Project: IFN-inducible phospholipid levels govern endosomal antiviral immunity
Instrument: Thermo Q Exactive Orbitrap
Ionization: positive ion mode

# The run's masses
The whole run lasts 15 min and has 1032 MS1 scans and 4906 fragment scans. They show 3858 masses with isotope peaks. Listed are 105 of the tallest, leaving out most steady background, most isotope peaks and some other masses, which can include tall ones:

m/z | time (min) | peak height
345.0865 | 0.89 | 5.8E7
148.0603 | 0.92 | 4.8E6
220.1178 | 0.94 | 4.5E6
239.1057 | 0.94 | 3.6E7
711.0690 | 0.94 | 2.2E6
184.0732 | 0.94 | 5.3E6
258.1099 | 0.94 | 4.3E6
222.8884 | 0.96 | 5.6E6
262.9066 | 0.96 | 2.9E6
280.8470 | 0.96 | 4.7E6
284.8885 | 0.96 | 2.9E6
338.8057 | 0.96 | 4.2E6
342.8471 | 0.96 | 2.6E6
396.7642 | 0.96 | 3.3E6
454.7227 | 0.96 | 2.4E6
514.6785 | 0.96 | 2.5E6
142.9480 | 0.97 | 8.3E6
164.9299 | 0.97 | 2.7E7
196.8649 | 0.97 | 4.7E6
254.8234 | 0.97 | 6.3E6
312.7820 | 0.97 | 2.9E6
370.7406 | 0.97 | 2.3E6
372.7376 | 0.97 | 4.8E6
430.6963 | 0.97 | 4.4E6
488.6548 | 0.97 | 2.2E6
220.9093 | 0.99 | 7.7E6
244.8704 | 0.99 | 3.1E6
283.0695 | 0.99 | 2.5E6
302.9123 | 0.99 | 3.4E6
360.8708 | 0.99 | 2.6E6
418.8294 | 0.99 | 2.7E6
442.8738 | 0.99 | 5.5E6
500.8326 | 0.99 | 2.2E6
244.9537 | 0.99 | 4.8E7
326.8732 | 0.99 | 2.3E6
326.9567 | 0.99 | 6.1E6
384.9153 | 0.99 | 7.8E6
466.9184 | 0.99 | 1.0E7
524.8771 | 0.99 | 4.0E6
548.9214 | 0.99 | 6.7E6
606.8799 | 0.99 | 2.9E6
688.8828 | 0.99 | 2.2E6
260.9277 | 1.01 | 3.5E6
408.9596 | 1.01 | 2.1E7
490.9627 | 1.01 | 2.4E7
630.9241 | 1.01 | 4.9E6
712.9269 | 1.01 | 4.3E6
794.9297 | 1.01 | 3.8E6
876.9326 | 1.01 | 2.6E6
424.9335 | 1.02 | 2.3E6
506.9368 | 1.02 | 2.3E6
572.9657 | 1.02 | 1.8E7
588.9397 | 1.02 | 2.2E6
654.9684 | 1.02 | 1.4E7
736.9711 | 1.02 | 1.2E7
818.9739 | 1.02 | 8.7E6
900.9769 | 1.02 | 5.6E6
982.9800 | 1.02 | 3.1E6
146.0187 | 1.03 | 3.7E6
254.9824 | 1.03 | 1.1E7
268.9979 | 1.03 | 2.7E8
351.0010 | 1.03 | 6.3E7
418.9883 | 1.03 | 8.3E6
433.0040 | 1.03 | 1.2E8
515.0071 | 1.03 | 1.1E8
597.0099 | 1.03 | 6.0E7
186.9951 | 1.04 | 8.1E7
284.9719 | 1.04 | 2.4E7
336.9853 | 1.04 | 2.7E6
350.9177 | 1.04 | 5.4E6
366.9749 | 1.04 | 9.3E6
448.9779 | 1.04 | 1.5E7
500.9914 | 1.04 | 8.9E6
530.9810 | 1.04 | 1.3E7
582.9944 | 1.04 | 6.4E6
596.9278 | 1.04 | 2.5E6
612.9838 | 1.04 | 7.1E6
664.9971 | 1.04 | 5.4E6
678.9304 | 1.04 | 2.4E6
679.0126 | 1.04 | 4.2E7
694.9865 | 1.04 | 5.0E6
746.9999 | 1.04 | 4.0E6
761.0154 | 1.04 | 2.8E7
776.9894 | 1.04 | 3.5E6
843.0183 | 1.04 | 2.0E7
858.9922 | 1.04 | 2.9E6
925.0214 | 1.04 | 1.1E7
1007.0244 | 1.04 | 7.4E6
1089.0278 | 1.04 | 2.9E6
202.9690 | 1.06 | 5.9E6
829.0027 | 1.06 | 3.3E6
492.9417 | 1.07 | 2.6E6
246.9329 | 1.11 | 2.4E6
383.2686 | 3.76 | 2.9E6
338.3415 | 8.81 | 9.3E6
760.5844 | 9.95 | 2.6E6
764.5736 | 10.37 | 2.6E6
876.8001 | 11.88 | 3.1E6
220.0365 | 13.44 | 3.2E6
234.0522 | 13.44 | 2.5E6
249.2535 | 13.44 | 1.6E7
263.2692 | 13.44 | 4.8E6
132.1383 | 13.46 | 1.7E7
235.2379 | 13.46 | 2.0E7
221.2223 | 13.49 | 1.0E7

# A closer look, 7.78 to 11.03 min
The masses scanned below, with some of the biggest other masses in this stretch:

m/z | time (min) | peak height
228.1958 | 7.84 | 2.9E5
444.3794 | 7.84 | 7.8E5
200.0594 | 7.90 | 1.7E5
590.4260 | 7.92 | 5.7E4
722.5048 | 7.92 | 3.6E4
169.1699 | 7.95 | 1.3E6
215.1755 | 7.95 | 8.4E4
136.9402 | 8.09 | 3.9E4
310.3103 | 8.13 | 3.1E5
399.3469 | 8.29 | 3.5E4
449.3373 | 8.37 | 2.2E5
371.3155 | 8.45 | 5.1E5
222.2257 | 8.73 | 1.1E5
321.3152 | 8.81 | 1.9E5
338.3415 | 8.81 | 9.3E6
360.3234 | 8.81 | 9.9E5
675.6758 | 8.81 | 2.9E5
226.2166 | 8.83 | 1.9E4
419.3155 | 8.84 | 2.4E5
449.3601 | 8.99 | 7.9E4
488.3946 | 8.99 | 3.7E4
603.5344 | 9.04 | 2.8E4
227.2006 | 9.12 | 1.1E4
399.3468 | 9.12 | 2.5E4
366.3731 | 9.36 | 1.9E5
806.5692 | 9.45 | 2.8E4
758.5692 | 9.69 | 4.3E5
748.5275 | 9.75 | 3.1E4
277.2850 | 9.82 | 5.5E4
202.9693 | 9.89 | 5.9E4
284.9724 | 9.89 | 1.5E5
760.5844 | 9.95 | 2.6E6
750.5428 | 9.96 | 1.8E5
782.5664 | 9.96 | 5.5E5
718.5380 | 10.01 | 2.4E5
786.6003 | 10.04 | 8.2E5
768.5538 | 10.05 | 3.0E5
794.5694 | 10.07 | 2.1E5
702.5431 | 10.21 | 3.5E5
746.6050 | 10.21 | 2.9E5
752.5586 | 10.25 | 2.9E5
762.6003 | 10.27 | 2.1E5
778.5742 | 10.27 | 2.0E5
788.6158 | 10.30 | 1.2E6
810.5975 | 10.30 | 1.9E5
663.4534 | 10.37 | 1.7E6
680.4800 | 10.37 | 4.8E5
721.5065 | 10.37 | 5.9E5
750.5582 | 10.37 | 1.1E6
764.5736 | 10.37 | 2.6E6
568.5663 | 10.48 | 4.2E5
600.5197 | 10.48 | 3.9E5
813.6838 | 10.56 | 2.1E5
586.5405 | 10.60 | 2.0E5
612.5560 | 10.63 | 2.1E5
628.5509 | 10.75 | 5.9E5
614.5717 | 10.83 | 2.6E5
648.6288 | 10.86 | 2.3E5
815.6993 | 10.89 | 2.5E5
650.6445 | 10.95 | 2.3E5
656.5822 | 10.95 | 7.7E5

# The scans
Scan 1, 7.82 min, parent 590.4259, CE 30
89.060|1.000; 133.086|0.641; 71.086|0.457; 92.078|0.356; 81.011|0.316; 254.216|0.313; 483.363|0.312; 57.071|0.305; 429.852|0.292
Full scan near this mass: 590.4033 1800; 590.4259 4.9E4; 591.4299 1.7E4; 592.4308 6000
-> Tentative composition C31H60NO9+.
Assigned peaks: 57.071: C4H9+; 71.086: C5H11+
Candidates for C31H56O9 [M+NH4]+, with the chance of each: CCCCCCCCCc1ccc(OCCOCCOCCOCCOCCOCCOCCOCCO)cc1 (45%); not listed (55%)

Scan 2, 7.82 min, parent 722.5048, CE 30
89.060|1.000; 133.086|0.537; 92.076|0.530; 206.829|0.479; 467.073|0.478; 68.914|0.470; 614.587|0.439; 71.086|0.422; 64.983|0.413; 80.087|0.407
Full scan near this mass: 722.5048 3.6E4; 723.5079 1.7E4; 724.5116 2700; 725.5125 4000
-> Tentative composition C37H72NO12+. Some main peaks are unassigned, so the spectrum may be mixed.

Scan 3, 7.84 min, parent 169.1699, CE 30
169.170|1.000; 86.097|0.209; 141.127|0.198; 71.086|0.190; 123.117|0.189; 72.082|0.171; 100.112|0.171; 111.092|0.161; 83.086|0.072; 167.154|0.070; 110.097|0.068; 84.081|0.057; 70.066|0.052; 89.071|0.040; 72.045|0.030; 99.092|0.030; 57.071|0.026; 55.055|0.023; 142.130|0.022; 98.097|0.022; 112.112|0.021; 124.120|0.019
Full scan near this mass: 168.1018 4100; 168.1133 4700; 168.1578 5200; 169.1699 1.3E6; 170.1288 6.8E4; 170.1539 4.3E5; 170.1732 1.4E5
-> Tentative composition C10H21N2+.
Assigned peaks: 55.055: C4H7+ (loss of C6H14N2); 57.071: C4H9+ (loss of C6H12N2); 70.066: C4H8N+ (loss of C6H13N); 71.086: C5H11+ (loss of C5H10N2); 72.082: C4H10N+ (loss of C6H11N); 83.086: C6H11+ (loss of C4H10N2); 84.081: C5H10N+ (loss of C5H11N); 86.097: C5H12N+ (loss of C5H9N); 98.097: C6H12N+ (loss of C4H9N); 99.092: C5H11N2+ (loss of C5H10); 100.112: C6H14N+ (loss of C4H7N); 110.097: C7H12N+ (loss of C3H9N); 111.092: C6H11N2+ (loss of C4H10); 112.112: C7H14N+ (loss of C3H7N); 123.117: C9H15+ (loss of CH6N2); 169.170: C10H21N2+ precursor

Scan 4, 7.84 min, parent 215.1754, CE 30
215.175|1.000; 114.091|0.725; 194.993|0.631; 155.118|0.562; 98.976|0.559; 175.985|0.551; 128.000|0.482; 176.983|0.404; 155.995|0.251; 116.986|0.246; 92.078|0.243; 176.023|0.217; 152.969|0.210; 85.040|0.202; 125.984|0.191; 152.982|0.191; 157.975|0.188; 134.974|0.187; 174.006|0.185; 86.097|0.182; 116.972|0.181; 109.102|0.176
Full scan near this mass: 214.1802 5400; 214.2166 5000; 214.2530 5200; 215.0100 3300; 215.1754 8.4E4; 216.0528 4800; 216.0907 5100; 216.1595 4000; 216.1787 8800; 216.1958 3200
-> Tentative composition C11H23N2O2+. This spectrum alone may not be enough to confirm it. Some main peaks are unassigned, so the spectrum may be mixed.

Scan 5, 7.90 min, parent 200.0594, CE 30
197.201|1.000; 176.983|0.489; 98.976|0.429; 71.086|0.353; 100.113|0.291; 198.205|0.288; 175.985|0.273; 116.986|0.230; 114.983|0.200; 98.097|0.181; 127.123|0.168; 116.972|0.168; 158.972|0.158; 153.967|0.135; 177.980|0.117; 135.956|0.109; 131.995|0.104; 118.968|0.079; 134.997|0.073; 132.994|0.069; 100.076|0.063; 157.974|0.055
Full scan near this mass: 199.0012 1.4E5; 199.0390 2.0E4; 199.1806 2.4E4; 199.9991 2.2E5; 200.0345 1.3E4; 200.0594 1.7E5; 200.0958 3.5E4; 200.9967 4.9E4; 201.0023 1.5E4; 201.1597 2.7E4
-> No formula scored well. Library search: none. The spectrum may be mixed.

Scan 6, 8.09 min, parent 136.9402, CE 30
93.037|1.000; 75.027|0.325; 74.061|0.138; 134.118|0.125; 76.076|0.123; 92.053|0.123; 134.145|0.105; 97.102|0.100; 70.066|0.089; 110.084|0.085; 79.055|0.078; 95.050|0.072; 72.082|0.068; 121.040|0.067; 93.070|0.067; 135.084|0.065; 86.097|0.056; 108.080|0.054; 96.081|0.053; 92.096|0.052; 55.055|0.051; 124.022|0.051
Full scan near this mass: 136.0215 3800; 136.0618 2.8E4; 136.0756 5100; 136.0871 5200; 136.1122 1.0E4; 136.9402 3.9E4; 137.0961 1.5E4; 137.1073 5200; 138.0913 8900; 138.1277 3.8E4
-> No formula scored well. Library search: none.

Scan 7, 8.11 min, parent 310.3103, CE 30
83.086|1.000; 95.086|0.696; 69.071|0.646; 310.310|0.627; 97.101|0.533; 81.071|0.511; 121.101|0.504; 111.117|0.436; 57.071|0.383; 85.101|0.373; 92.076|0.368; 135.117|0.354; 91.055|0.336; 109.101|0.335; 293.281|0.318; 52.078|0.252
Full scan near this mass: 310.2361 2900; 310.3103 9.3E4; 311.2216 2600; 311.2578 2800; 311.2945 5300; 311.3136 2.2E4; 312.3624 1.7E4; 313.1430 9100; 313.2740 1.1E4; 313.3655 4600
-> Composition C20H40NO+; not identified further.
Assigned peaks: 57.071: C4H9+; 69.071: C5H9+; 81.071: C6H9+; 83.086: C6H11+; 85.101: C6H13+; 91.055: C7H7+; 95.086: C7H11+; 97.101: C7H13+; 109.101: C8H13+; 111.117: C8H15+ (loss of C12H25NO); 121.101: C9H13+; 135.117: C10H15+; 310.310: C20H40NO+ precursor

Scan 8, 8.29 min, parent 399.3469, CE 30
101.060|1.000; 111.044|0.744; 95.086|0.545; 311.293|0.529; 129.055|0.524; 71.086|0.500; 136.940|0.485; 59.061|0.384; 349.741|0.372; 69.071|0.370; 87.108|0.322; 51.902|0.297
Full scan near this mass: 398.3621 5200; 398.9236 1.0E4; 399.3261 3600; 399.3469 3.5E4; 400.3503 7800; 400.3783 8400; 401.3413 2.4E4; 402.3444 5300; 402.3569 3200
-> Composition C24H47O4+; not identified further. Class: Fatty Acyls.
Assigned peaks: 69.071: C5H9+; 71.086: C5H11+; 95.086: C7H11+; 101.060: C5H9O2+; 111.044: C6H7O2+; 129.055: C6H9O3+
Candidates for C24H46O4 [M+H]+, with the chance of each: bis(7-methyloctyl) hexanedioate, CC(C)CCCCCCOC(=O)CCCCC(=O)OCCCCCCC(C)C (11%); 1-O-[(3R)-3-ethylheptyl] 6-O-(3-propylhexyl) hexanedioate, CCCCC(CC)CCOC(=O)CCCCC(=O)OCCC(CCC)CCC (7%); bis(2-ethylheptyl) hexanedioate, CCCCCC(CC)COC(=O)CCCCC(=O)OCC(CC)CCCCC (in silico) (6%); Dilauroyl peroxide, CCCCCCCCCCCC(=O)OOC(=O)CCCCCCCCCCC (6%); not listed (70%)

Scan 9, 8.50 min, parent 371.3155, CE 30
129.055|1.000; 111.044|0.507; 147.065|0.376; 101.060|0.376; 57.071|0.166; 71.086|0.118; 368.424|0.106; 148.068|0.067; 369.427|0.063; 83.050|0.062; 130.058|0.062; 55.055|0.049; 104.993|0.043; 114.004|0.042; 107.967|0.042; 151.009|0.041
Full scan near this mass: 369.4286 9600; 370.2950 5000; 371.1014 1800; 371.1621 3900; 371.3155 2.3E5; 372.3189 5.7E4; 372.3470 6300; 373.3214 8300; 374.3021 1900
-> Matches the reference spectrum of Di(2-ethylhexyl) adipate. Formula C22H42O4, ion [M+H]+, structure CCCCC(CC)COC(=O)CCCCC(=O)OCC(CC)CCCC. Compound class: Lipids and lipid-like molecules > Fatty Acyls.
Assigned peaks: 55.055: C4H7+; 57.071: C4H9+ from *CCCC; 71.086: C5H11+; 83.050: C5H7O+; 101.060: C5H9O2+; 111.044: C6H7O2+; 129.055: C6H9O3+; 147.065: C6H11O4+

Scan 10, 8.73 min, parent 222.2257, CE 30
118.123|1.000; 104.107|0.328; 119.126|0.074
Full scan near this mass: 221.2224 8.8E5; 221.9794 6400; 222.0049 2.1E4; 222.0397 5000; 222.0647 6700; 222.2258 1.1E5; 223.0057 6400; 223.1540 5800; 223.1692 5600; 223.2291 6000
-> No formula scored well. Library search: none.

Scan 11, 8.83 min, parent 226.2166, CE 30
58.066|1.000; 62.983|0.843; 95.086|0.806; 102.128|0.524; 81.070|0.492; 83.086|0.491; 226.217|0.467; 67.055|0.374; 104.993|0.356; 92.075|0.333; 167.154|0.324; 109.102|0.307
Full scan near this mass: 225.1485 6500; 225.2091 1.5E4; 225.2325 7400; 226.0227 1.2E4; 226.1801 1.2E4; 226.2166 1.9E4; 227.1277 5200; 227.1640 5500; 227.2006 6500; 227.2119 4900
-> Composition C14H28NO+; not identified further.
Assigned peaks: 58.066: C3H8N+ (loss of C11H20O); 67.055: C5H7+ (loss of C9H21NO); 81.070: C6H9+ (loss of C8H19NO); 83.086: C6H11+ (loss of C8H17NO); 95.086: C7H11+ (loss of C7H17NO); 102.128: C6H16N+ (loss of C8H12O); 109.102: C8H13+ (loss of C6H15NO); 226.217: C14H28NO+ precursor

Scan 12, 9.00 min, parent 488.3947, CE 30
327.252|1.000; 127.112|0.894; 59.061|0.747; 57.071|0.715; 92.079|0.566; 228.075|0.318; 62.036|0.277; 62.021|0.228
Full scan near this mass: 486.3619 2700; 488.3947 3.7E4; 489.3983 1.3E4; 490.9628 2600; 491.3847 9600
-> Composition C27H54NO6+; not identified further. A better scan would help confirm this.

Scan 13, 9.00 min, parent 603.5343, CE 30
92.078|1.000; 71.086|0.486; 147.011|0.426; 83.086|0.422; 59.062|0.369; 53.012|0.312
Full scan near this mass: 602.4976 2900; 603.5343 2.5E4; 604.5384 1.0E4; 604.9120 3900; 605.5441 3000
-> Tentative composition C39H71O4+. A better scan would help confirm this. Some main peaks are unassigned, so the spectrum may be mixed.

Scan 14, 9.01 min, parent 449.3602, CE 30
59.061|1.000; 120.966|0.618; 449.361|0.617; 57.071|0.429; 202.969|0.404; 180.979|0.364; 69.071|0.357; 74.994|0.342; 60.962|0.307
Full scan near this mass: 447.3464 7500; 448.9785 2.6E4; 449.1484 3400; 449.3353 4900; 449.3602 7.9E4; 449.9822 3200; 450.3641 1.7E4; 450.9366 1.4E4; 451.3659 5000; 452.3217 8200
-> Composition C26H50NaO4+; not identified further. Another ion of the same compound would help confirm this. Some main peaks are unassigned, so the spectrum may be mixed.

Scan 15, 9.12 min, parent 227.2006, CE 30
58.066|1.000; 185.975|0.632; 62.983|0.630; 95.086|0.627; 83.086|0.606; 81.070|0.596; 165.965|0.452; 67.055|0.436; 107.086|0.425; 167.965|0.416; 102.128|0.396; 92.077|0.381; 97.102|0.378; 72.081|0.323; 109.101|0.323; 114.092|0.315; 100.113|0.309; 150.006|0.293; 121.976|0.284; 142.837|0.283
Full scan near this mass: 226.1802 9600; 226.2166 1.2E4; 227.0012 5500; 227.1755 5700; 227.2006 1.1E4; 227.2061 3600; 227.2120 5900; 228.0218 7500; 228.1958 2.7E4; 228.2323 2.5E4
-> Tentative composition C14H27O2+. This spectrum alone may not be enough to confirm it. Some main peaks are unassigned, so the spectrum may be mixed. The spectrum may be mixed.

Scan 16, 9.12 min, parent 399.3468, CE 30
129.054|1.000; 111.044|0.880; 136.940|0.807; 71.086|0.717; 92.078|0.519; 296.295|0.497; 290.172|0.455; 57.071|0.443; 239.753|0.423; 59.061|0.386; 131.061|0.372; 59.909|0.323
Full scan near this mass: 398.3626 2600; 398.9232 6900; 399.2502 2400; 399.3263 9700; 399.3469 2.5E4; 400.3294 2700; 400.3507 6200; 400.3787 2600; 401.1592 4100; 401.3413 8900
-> Composition C24H47O4+; not identified further. Some main peaks are unassigned, so the spectrum may be mixed.

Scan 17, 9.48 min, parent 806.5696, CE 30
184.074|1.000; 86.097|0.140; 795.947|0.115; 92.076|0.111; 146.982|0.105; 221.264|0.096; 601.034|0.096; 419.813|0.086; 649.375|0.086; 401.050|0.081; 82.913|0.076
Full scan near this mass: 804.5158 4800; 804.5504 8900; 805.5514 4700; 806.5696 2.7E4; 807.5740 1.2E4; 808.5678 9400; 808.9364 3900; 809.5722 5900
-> Likely formula C46H80NO8P ([M+H]+, ion C46H81NO8P+). Class: Glycerophospholipids.
Assigned peaks: 86.097: C5H12N+; 184.074: C5H15NO4P+

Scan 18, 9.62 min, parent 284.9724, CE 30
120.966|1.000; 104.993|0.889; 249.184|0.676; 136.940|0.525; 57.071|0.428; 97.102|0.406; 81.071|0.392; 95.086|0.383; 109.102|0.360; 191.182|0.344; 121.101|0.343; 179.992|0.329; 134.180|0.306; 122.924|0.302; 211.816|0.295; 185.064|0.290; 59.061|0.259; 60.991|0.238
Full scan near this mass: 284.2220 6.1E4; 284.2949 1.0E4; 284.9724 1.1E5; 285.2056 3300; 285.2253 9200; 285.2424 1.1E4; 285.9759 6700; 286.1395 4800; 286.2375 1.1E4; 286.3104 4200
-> No formula scored well. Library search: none.

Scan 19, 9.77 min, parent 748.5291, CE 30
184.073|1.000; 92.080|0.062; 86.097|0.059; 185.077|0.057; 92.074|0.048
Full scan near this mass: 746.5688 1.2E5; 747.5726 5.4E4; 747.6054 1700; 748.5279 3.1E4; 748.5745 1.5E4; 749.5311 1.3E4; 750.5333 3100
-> Tentative composition C43H75NO7P+. Class: Glycerophospholipids.
Assigned peaks: 86.097: C5H12N+; 184.073: C5H15NO4P+

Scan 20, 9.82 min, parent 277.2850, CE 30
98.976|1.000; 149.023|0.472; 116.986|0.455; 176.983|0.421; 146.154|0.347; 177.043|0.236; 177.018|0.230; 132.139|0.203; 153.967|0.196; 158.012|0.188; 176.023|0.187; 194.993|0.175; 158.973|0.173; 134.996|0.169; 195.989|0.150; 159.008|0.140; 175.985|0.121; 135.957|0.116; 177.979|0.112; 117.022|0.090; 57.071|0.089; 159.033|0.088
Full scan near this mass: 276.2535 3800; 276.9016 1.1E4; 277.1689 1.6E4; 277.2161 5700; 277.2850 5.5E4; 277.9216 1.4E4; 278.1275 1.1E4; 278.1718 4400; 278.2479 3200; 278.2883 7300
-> Fragments with one fitting formula: 146.154 C8H20NO+, 132.139 C7H18NO+. No formula scored well. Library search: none. The spectrum may be mixed.

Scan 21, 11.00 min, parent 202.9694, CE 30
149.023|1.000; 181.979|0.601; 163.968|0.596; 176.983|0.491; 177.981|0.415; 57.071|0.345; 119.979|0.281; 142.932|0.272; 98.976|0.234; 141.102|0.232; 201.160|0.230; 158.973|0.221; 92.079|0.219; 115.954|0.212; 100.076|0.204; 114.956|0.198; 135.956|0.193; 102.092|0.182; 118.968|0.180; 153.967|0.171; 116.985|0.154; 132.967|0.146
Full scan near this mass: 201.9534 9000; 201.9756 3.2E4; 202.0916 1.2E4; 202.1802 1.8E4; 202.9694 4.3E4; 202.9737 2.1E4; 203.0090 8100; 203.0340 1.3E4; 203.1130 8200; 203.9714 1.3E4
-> No formula scored well. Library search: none. The spectrum may be mixed.

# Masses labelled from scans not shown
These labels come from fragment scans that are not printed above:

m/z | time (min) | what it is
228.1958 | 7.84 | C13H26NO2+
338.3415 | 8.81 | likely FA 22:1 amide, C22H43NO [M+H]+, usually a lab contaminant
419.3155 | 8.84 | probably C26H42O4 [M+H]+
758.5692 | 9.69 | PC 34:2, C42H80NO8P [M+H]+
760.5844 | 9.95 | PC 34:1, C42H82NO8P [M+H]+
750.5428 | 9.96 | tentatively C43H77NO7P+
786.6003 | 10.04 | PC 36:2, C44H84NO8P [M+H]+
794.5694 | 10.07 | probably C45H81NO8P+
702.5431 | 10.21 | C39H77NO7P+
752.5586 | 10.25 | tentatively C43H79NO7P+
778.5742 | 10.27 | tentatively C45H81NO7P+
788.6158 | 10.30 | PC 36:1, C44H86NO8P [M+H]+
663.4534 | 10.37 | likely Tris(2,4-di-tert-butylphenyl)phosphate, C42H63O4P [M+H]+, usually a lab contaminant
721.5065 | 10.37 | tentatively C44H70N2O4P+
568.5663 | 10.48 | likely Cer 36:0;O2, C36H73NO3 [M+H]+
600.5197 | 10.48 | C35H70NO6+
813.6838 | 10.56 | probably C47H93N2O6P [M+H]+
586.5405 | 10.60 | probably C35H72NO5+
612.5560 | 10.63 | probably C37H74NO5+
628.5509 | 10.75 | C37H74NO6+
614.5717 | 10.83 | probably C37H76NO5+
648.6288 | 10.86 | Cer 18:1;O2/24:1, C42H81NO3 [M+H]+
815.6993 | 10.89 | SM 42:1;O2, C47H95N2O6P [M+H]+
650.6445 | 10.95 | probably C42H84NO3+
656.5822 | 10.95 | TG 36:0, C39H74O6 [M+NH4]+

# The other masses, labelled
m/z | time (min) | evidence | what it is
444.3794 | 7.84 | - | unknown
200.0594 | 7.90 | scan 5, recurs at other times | unknown (perhaps background, or a peak's tail)
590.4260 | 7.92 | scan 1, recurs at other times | tentatively C31H60NO9+ (perhaps background, or a peak's tail)
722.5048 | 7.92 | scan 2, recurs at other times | tentatively C37H72NO12+ (the spectrum may be mixed) (perhaps background, or a peak's tail)
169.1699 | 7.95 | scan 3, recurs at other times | tentatively C10H21N2+ (perhaps background, or a peak's tail)
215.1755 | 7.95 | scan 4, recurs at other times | tentatively C11H23N2O2+ (the spectrum may be mixed) (perhaps background, or a peak's tail)
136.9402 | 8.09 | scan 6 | unknown
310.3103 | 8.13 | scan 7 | C20H40NO+
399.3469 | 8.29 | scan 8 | C24H47O4+
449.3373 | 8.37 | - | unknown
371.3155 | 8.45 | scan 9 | putatively Di(2-ethylhexyl) adipate, C22H42O4 [M+H]+, usually a lab contaminant
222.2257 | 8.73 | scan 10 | unknown
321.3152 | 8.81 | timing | probably [M+H-NH3]+ of the molecule that gives 338.3415 (likely FA 22:1 amide), usually a lab contaminant
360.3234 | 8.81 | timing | probably [M+Na]+ of the molecule that gives 338.3415 (likely FA 22:1 amide), usually a lab contaminant
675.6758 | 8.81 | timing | probably [2M+H]+ of the molecule that gives 338.3415 (likely FA 22:1 amide), usually a lab contaminant
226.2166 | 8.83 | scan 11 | C14H28NO+
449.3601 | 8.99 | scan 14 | probably C26H50NaO4+ (the spectrum may be mixed)
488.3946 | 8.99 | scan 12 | probably C27H54NO6+
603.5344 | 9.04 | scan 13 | tentatively C39H71O4+ (the spectrum may be mixed)
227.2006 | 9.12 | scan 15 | tentatively C14H27O2+ (the spectrum may be mixed)
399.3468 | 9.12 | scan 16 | probably C24H47O4+ (the spectrum may be mixed)
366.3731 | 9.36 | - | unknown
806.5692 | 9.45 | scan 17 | probably C46H80NO8P [M+H]+
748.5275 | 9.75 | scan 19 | tentatively C43H75NO7P+
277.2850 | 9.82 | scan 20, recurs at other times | unknown (perhaps background, or a peak's tail)
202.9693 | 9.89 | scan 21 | unknown
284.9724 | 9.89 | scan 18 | unknown
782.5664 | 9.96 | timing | probably [M+Na]+ of the molecule that gives 760.5844 (PC 34:1)
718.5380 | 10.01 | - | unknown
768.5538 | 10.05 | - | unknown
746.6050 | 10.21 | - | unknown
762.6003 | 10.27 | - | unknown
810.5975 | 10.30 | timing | probably [M+Na]+ of the molecule that gives 788.6158 (PC 36:1)
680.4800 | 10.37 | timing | probably [M+NH4]+ of the molecule that gives 663.4534 (likely Tris(2,4-di-tert-butylphenyl)phosphate), usually a lab contaminant
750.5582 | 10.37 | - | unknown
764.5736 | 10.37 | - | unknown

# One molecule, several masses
- At 8.81 min, 4 masses probably come from one molecule, likely FA 22:1 amide (C22H43NO), usually a lab contaminant: 338.3415 [M+H]+, 360.3234 [M+Na]+, 675.6758 [2M+H]+ and 321.3152 [M+H-NH3]+.
- At 9.95 min, 2 masses probably come from one molecule, PC 34:1 (C42H82NO8P): 760.5844 [M+H]+ and 782.5664 [M+Na]+.
- At 10.30 min, 2 masses probably come from one molecule, PC 36:1 (C44H86NO8P): 788.6158 [M+H]+ and 810.5975 [M+Na]+.
- At 10.37 min, 2 masses probably come from one molecule, likely Tris(2,4-di-tert-butylphenyl)phosphate (C42H63O4P), usually a lab contaminant: 663.4534 [M+H]+ and 680.4800 [M+NH4]+.